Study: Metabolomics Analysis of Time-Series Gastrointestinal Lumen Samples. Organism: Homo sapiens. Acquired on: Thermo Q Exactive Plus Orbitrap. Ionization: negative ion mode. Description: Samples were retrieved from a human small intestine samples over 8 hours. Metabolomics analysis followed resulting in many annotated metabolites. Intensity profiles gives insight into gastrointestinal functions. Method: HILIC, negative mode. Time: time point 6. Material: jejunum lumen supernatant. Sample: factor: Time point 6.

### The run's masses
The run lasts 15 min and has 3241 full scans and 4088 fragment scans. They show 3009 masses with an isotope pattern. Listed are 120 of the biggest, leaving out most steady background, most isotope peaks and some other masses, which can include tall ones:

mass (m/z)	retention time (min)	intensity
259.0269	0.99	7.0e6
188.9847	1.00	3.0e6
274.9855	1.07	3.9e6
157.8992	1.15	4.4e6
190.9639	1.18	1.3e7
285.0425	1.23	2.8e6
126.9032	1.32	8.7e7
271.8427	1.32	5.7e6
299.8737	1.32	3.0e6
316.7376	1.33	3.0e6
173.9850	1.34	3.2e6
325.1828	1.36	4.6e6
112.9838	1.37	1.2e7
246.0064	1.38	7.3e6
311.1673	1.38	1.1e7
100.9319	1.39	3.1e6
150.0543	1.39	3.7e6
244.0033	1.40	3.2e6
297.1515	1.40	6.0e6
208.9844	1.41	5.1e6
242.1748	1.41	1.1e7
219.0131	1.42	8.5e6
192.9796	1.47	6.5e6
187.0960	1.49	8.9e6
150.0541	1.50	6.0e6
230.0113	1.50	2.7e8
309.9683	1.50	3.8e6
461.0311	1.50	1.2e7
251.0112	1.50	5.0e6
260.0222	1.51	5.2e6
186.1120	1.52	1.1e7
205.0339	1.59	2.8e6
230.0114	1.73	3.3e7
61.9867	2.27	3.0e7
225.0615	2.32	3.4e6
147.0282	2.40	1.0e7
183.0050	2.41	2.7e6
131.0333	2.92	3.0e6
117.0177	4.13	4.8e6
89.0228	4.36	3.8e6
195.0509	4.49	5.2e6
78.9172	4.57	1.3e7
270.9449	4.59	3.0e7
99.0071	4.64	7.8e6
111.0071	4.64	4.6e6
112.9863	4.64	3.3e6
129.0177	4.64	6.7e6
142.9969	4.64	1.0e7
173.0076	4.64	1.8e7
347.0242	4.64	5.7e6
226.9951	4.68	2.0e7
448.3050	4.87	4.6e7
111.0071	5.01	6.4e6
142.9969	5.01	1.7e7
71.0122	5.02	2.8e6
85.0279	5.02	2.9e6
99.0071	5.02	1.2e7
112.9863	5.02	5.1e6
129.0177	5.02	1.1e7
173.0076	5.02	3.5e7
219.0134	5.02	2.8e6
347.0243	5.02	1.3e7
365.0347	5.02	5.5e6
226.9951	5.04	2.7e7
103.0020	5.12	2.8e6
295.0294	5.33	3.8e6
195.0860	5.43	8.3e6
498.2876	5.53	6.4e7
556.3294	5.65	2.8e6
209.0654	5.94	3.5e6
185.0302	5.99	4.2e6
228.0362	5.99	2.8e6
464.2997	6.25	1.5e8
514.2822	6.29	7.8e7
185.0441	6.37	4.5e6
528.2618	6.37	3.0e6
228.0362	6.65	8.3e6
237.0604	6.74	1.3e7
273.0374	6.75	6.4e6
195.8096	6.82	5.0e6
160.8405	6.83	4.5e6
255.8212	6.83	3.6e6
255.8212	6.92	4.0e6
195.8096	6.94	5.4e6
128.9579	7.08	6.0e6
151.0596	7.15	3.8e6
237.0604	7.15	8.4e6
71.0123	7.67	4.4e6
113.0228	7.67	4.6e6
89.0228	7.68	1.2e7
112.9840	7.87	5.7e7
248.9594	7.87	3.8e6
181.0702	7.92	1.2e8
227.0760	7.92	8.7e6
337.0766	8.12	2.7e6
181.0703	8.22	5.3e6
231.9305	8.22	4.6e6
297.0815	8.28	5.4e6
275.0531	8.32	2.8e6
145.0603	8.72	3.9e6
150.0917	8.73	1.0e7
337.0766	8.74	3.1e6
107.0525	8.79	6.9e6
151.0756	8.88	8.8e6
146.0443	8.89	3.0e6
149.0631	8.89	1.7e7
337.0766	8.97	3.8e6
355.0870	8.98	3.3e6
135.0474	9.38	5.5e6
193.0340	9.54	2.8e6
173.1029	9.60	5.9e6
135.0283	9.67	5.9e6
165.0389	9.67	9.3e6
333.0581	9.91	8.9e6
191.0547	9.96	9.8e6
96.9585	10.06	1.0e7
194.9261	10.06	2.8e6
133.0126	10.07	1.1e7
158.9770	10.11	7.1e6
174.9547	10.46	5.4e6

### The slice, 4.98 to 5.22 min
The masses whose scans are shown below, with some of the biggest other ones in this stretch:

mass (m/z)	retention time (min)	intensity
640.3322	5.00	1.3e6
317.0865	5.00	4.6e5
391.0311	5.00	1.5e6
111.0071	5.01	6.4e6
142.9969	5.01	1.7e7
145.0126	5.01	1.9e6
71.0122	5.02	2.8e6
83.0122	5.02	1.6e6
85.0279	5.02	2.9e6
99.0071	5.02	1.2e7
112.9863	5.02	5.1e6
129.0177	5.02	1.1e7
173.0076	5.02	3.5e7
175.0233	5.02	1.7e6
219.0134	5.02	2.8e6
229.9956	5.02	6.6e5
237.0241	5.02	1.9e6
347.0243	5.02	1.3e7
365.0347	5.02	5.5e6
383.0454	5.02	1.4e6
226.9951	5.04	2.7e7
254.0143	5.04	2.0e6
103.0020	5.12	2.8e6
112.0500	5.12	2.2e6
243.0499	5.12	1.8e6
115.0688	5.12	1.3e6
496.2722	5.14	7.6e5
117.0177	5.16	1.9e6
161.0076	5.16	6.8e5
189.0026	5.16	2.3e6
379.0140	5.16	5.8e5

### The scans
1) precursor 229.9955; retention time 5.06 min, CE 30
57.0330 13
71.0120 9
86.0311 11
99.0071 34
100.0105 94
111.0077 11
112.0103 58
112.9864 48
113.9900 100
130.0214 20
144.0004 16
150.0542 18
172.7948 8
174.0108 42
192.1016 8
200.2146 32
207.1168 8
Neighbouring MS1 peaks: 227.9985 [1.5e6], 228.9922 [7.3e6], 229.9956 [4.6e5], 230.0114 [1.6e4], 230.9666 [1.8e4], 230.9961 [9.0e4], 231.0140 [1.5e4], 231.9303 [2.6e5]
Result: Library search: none. No confident formula. Fragments with one fitting formula: 71.0120 C3H3O2-.

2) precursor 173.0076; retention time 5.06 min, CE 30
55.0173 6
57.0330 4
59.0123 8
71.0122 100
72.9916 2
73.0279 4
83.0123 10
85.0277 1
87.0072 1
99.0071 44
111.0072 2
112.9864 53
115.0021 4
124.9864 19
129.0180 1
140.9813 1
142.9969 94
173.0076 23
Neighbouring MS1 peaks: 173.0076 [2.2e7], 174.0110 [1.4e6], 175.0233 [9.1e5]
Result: [M-H]-, C6H6O6, O1C(=O)C(=O)C(=O)C1C(O)CO, Dehydroascorbic acid [level 2]. Belongs to Organoheterocyclic compounds > Lactones.
Peak assignments: 55.0173 C3H3O-; 57.0330 C3H5O-; 59.0123 C2H3O2- acetate or sugar cross-ring ion; 71.0122 C3H3O2-; 72.9916 C2HO3-; 73.0279 C3H5O2- (loss of C3O4); 83.0123 C4H3O2- (loss of C2H2O4); 85.0277 C4H5O2- (loss of C2O4); 87.0072 C3H3O3- (loss of C3H2O3); 99.0071 C4H3O3- (loss of C2H2O3); 111.0072 C5H3O3- (loss of CH2O3); 112.9864 C4HO4- from *C1OC(=O)C(=O)C1=O; 115.0021 C4H3O4- (loss of C2H2O2); 129.0180 C5H5O4- (loss of CO2); 142.9969 C5H3O5- (loss of CH2O); 173.0076 precursor

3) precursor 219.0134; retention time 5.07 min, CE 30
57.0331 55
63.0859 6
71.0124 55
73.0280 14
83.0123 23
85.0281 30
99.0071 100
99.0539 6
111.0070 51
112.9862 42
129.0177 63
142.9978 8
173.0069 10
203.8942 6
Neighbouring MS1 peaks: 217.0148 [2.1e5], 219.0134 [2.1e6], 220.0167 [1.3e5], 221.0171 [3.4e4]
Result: Comes out with scan 2, and the two masses fit one molecule, C6H6O6, as [M-H]- there and [M+HCOO]- here. That would make the ion C7H7O8-.
Peak assignments: 57.0331 C3H5O-; 71.0124 C3H3O2-; 73.0280 C3H5O2-; 83.0123 C4H3O2-; 85.0281 C4H5O2-; 99.0071 C4H3O3-; 111.0070 C5H3O3-; 112.9862 C4HO4-; 129.0177 C5H5O4- (loss of C2H2O4); 142.9978 C5H3O5- (loss of C2H4O3); 173.0069 C6H5O6- (loss of CH2O2)

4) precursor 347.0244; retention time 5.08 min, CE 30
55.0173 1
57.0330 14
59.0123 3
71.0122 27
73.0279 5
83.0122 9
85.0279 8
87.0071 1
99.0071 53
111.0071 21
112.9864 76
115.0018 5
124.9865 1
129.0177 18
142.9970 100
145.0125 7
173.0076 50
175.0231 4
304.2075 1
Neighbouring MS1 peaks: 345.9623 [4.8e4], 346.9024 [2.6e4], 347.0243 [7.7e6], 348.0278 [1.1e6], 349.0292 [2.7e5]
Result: Ion formula C12H11O12-; adduct and structure open. (p = 0.99).
Peak assignments: 57.0330 C3H5O-; 71.0122 C3H3O2-; 73.0279 C3H5O2-; 83.0122 C4H3O2-; 85.0279 C4H5O2-; 99.0071 C4H3O3-; 111.0071 C5H3O3-; 112.9864 C4HO4-; 115.0018 C4H3O4-; 129.0177 C5H5O4-; 142.9970 C5H3O5-; 145.0125 C5H5O5-; 173.0076 C6H5O6-; 175.0231 C6H7O6-

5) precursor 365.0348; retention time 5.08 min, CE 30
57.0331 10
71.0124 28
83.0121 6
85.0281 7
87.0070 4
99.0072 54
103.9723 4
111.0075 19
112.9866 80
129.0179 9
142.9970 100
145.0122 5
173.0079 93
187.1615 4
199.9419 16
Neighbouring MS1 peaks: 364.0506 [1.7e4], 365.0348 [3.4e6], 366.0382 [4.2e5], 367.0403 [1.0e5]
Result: Ion formula C12H13O13-; adduct and structure open. This ion alone may not settle the call. (p = 0.97).
Peak assignments: 57.0331 C3H5O-; 71.0124 C3H3O2-; 83.0121 C4H3O2-; 85.0281 C4H5O2-; 99.0072 C4H3O3-; 111.0075 C5H3O3-; 112.9866 C4HO4-; 129.0179 C5H5O4-; 142.9970 C5H3O5-; 145.0122 C5H5O5-; 173.0079 C6H5O6-

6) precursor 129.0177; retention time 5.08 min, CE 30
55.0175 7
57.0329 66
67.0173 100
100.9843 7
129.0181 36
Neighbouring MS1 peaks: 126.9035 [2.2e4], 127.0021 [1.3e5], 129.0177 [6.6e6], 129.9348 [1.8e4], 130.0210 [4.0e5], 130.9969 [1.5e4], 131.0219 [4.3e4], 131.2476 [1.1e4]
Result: Comes out with scan 4, whose fragments include this mass, so it may be a piece formed before the scan. Without that clue: Ion formula C5H5O4-; adduct and structure open. (p = 1.00).
Peak assignments: 55.0175 C3H3O- (loss of C2H2O3); 57.0329 C3H5O- (loss of C2O3); 67.0173 C4H3O- (loss of CH2O3); 129.0181 precursor

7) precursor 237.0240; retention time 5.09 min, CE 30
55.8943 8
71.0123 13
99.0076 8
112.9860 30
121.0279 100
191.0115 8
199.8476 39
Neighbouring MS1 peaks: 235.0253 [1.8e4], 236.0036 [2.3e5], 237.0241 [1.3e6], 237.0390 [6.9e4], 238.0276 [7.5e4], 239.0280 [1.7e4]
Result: Ion formula C7H9O9-; adduct and structure open. This ion alone may not settle the call. Much of the strong signal is not assigned to this ion.

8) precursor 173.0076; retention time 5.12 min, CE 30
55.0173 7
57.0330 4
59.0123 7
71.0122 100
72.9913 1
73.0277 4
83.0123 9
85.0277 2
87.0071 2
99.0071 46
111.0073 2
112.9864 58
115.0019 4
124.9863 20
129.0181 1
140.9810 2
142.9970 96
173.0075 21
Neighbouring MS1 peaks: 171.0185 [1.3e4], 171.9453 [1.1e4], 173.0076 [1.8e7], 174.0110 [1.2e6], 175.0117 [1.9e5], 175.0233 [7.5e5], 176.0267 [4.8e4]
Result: Neutral formula C6H6O6 ([M-H]-); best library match Dehydroascorbic acid, SMILES O=C1OC(C(O)CO)C(=O)C1=O. Class: Organoheterocyclic compounds / Lactones.
Peak assignments: 55.0173 C3H3O-; 57.0330 C3H5O-; 59.0123 C2H3O2- acetate or sugar cross-ring ion; 71.0122 C3H3O2-; 72.9913 C2HO3-; 73.0277 C3H5O2- (loss of C3O4); 83.0123 C4H3O2- (loss of C2H2O4); 85.0277 C4H5O2- (loss of C2O4); 87.0071 C3H3O3- (loss of C3H2O3); 99.0071 C4H3O3- (loss of C2H2O3); 111.0073 C5H3O3- (loss of CH2O3); 112.9864 C4HO4- from *C1OC(=O)C(=O)C1=O; 115.0019 C4H3O4- (loss of C2H2O2); 129.0181 C5H5O4- (loss of CO2); 142.9970 C5H3O5- (loss of CH2O); 173.0075 precursor

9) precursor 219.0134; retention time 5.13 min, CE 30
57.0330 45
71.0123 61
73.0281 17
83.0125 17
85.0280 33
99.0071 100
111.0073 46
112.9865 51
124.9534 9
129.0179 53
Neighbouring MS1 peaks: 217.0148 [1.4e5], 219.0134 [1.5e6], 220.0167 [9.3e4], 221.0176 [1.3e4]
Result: Comes out with scan 2, and the two masses fit one molecule, C6H6O6, as [M-H]- there and [M+HCOO]- here. So this ion is probably C7H7O8-.
Peak assignments: 57.0330 C3H5O-; 71.0123 C3H3O2-; 73.0281 C3H5O2-; 83.0125 C4H3O2-; 85.0280 C4H5O2-; 99.0071 C4H3O3-; 111.0073 C5H3O3-; 112.9865 C4HO4-; 129.0179 C5H5O4- (loss of C2H2O4)

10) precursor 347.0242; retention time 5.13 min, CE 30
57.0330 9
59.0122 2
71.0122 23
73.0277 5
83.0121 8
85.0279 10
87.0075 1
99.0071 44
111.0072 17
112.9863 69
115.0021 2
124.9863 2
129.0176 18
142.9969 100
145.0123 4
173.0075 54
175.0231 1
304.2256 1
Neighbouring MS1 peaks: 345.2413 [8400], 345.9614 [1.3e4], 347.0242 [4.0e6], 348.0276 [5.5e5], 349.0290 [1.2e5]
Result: Ion formula C12H11O12-; adduct and structure open. (p = 0.99).
Peak assignments: 57.0330 C3H5O-; 71.0122 C3H3O2-; 73.0277 C3H5O2-; 83.0121 C4H3O2-; 85.0279 C4H5O2-; 99.0071 C4H3O3-; 111.0072 C5H3O3-; 112.9863 C4HO4-; 129.0176 C5H5O4-; 142.9969 C5H3O5-; 145.0123 C5H5O5-; 173.0075 C6H5O6-

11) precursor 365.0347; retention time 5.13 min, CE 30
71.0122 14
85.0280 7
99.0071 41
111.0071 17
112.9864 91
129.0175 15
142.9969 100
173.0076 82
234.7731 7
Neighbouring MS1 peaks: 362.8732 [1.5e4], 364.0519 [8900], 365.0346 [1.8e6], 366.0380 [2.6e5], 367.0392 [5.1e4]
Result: Ion formula C12H13O13-; adduct and structure open. This ion alone may not settle the call. (p = 0.97).
Peak assignments: 71.0122 C3H3O2-; 85.0280 C4H5O2-; 99.0071 C4H3O3-; 111.0071 C5H3O3-; 112.9864 C4HO4-; 129.0175 C5H5O4-; 142.9969 C5H3O5-; 173.0076 C6H5O6-

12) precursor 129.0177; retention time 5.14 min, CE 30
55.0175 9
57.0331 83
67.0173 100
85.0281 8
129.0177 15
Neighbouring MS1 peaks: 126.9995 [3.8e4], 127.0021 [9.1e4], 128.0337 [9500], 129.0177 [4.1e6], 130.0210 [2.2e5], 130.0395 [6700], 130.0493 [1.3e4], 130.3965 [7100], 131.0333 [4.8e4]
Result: Appears at about the same time as scan 4, which has this ion among its fragments, so it may be a piece formed before the scan. Going by this scan only: Ion formula C5H5O4-; adduct and structure open. (p = 1.00).
Peak assignments: 55.0175 C3H3O- (loss of C2H2O3); 57.0331 C3H5O- (loss of C2O3); 67.0173 C4H3O- (loss of CH2O3); 85.0281 C4H5O2- (loss of CO2); 129.0177 precursor

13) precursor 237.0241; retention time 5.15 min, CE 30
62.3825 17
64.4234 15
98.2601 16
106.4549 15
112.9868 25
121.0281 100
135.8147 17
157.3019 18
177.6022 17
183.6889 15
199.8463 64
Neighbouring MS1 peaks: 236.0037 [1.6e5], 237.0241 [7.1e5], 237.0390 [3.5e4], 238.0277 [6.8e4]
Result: Ion formula C7H9O9-; adduct and structure open. This ion alone may not settle the call. Much of the strong signal is not assigned to this ion.

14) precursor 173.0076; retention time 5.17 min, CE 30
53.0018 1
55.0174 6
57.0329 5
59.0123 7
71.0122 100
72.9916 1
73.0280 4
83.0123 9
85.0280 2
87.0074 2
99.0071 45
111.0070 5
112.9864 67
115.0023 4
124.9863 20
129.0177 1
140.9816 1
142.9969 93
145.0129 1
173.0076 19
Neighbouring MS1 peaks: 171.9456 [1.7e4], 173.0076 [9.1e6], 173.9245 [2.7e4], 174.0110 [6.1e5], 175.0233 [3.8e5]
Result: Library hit: Dehydroascorbic acid; C6H6O6; [M-H]-; O=C1OC(C(O)CO)C(=O)C1=O. Belongs to Lactones.
Peak assignments: 53.0018 C3HO-; 55.0174 C3H3O-; 57.0329 C3H5O-; 59.0123 C2H3O2- acetate or sugar cross-ring ion; 71.0122 C3H3O2-; 72.9916 C2HO3-; 73.0280 C3H5O2- (loss of C3O4); 83.0123 C4H3O2- (loss of C2H2O4); 85.0280 C4H5O2- (loss of C2O4); 87.0074 C3H3O3- (loss of C3H2O3); 99.0071 C4H3O3- (loss of C2H2O3); 111.0070 C5H3O3- (loss of CH2O3); 112.9864 C4HO4- from *C1OC(=O)C(=O)C1=O; 115.0023 C4H3O4- (loss of C2H2O2); 129.0177 C5H5O4- (loss of CO2); 142.9969 C5H3O5- (loss of CH2O); 173.0076 precursor

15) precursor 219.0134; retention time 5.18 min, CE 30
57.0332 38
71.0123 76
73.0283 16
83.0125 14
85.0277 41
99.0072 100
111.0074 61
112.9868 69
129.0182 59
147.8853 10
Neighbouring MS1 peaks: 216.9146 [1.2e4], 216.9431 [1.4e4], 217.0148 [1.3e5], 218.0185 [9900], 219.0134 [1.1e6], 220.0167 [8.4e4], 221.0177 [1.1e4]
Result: Appears at about the same time as scan 2, and together they fit one molecule, C6H6O6, as [M-H]- there and [M+HCOO]- here. So this ion is probably C7H7O8-.
Peak assignments: 57.0332 C3H5O-; 71.0123 C3H3O2-; 73.0283 C3H5O2-; 83.0125 C4H3O2-; 85.0277 C4H5O2-; 99.0072 C4H3O3-; 111.0074 C5H3O3-; 112.9868 C4HO4-; 129.0182 C5H5O4- (loss of C2H2O4)

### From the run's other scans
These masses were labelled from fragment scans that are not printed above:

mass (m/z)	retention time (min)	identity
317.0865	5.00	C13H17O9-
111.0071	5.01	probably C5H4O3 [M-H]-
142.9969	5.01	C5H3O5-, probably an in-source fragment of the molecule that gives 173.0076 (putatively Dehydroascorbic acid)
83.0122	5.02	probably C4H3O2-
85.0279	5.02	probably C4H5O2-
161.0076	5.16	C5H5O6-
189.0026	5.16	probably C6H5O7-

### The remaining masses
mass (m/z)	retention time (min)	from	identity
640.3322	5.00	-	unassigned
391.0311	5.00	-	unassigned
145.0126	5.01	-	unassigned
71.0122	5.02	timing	probably an in-source fragment of the molecule that gives 173.0076 (putatively Dehydroascorbic acid)
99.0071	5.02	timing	probably an in-source fragment of the molecule that gives 173.0076 (putatively Dehydroascorbic acid)
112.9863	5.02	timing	probably an in-source fragment of the molecule that gives 173.0076 (putatively Dehydroascorbic acid)
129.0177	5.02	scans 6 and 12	C5H5O4-
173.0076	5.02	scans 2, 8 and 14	putatively Dehydroascorbic acid, C6H6O6 [M-H]-
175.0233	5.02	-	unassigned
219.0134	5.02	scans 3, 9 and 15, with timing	probably [M+HCOO]- of the molecule that gives 173.0076 (putatively Dehydroascorbic acid)
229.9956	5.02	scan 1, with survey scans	probably an isotope peak of 226.9951
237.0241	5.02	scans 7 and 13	probably C7H9O9- (the spectrum may be mixed), which with 226.9951 and 254.0143 fits [M+HCOO]- of C6H8O7
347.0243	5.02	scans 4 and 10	C12H11O12-
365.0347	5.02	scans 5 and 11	probably C12H13O13-
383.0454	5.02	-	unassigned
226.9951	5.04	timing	probably [M+Cl]- of the molecule that gives 237.0241 (C6H8O7)
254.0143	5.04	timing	probably [M+NO3]- of the molecule that gives 237.0241 (C6H8O7)
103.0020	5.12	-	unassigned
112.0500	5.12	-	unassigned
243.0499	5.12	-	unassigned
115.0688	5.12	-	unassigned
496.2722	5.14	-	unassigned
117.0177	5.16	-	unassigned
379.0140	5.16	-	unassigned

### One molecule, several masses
- At 5.02 min, 6 masses probably come from one molecule, putatively Dehydroascorbic acid (C6H6O6): 173.0076 [M-H]-, 219.0134 [M+HCOO]-, 71.0122 fragment, 99.0071 fragment, 112.9863 fragment and 142.9969 fragment.
- At 5.02 min, 3 masses probably come from one molecule, C6H8O7: 237.0241 [M+HCOO]-, 226.9951 [M+Cl]- and 254.0143 [M+NO3]-.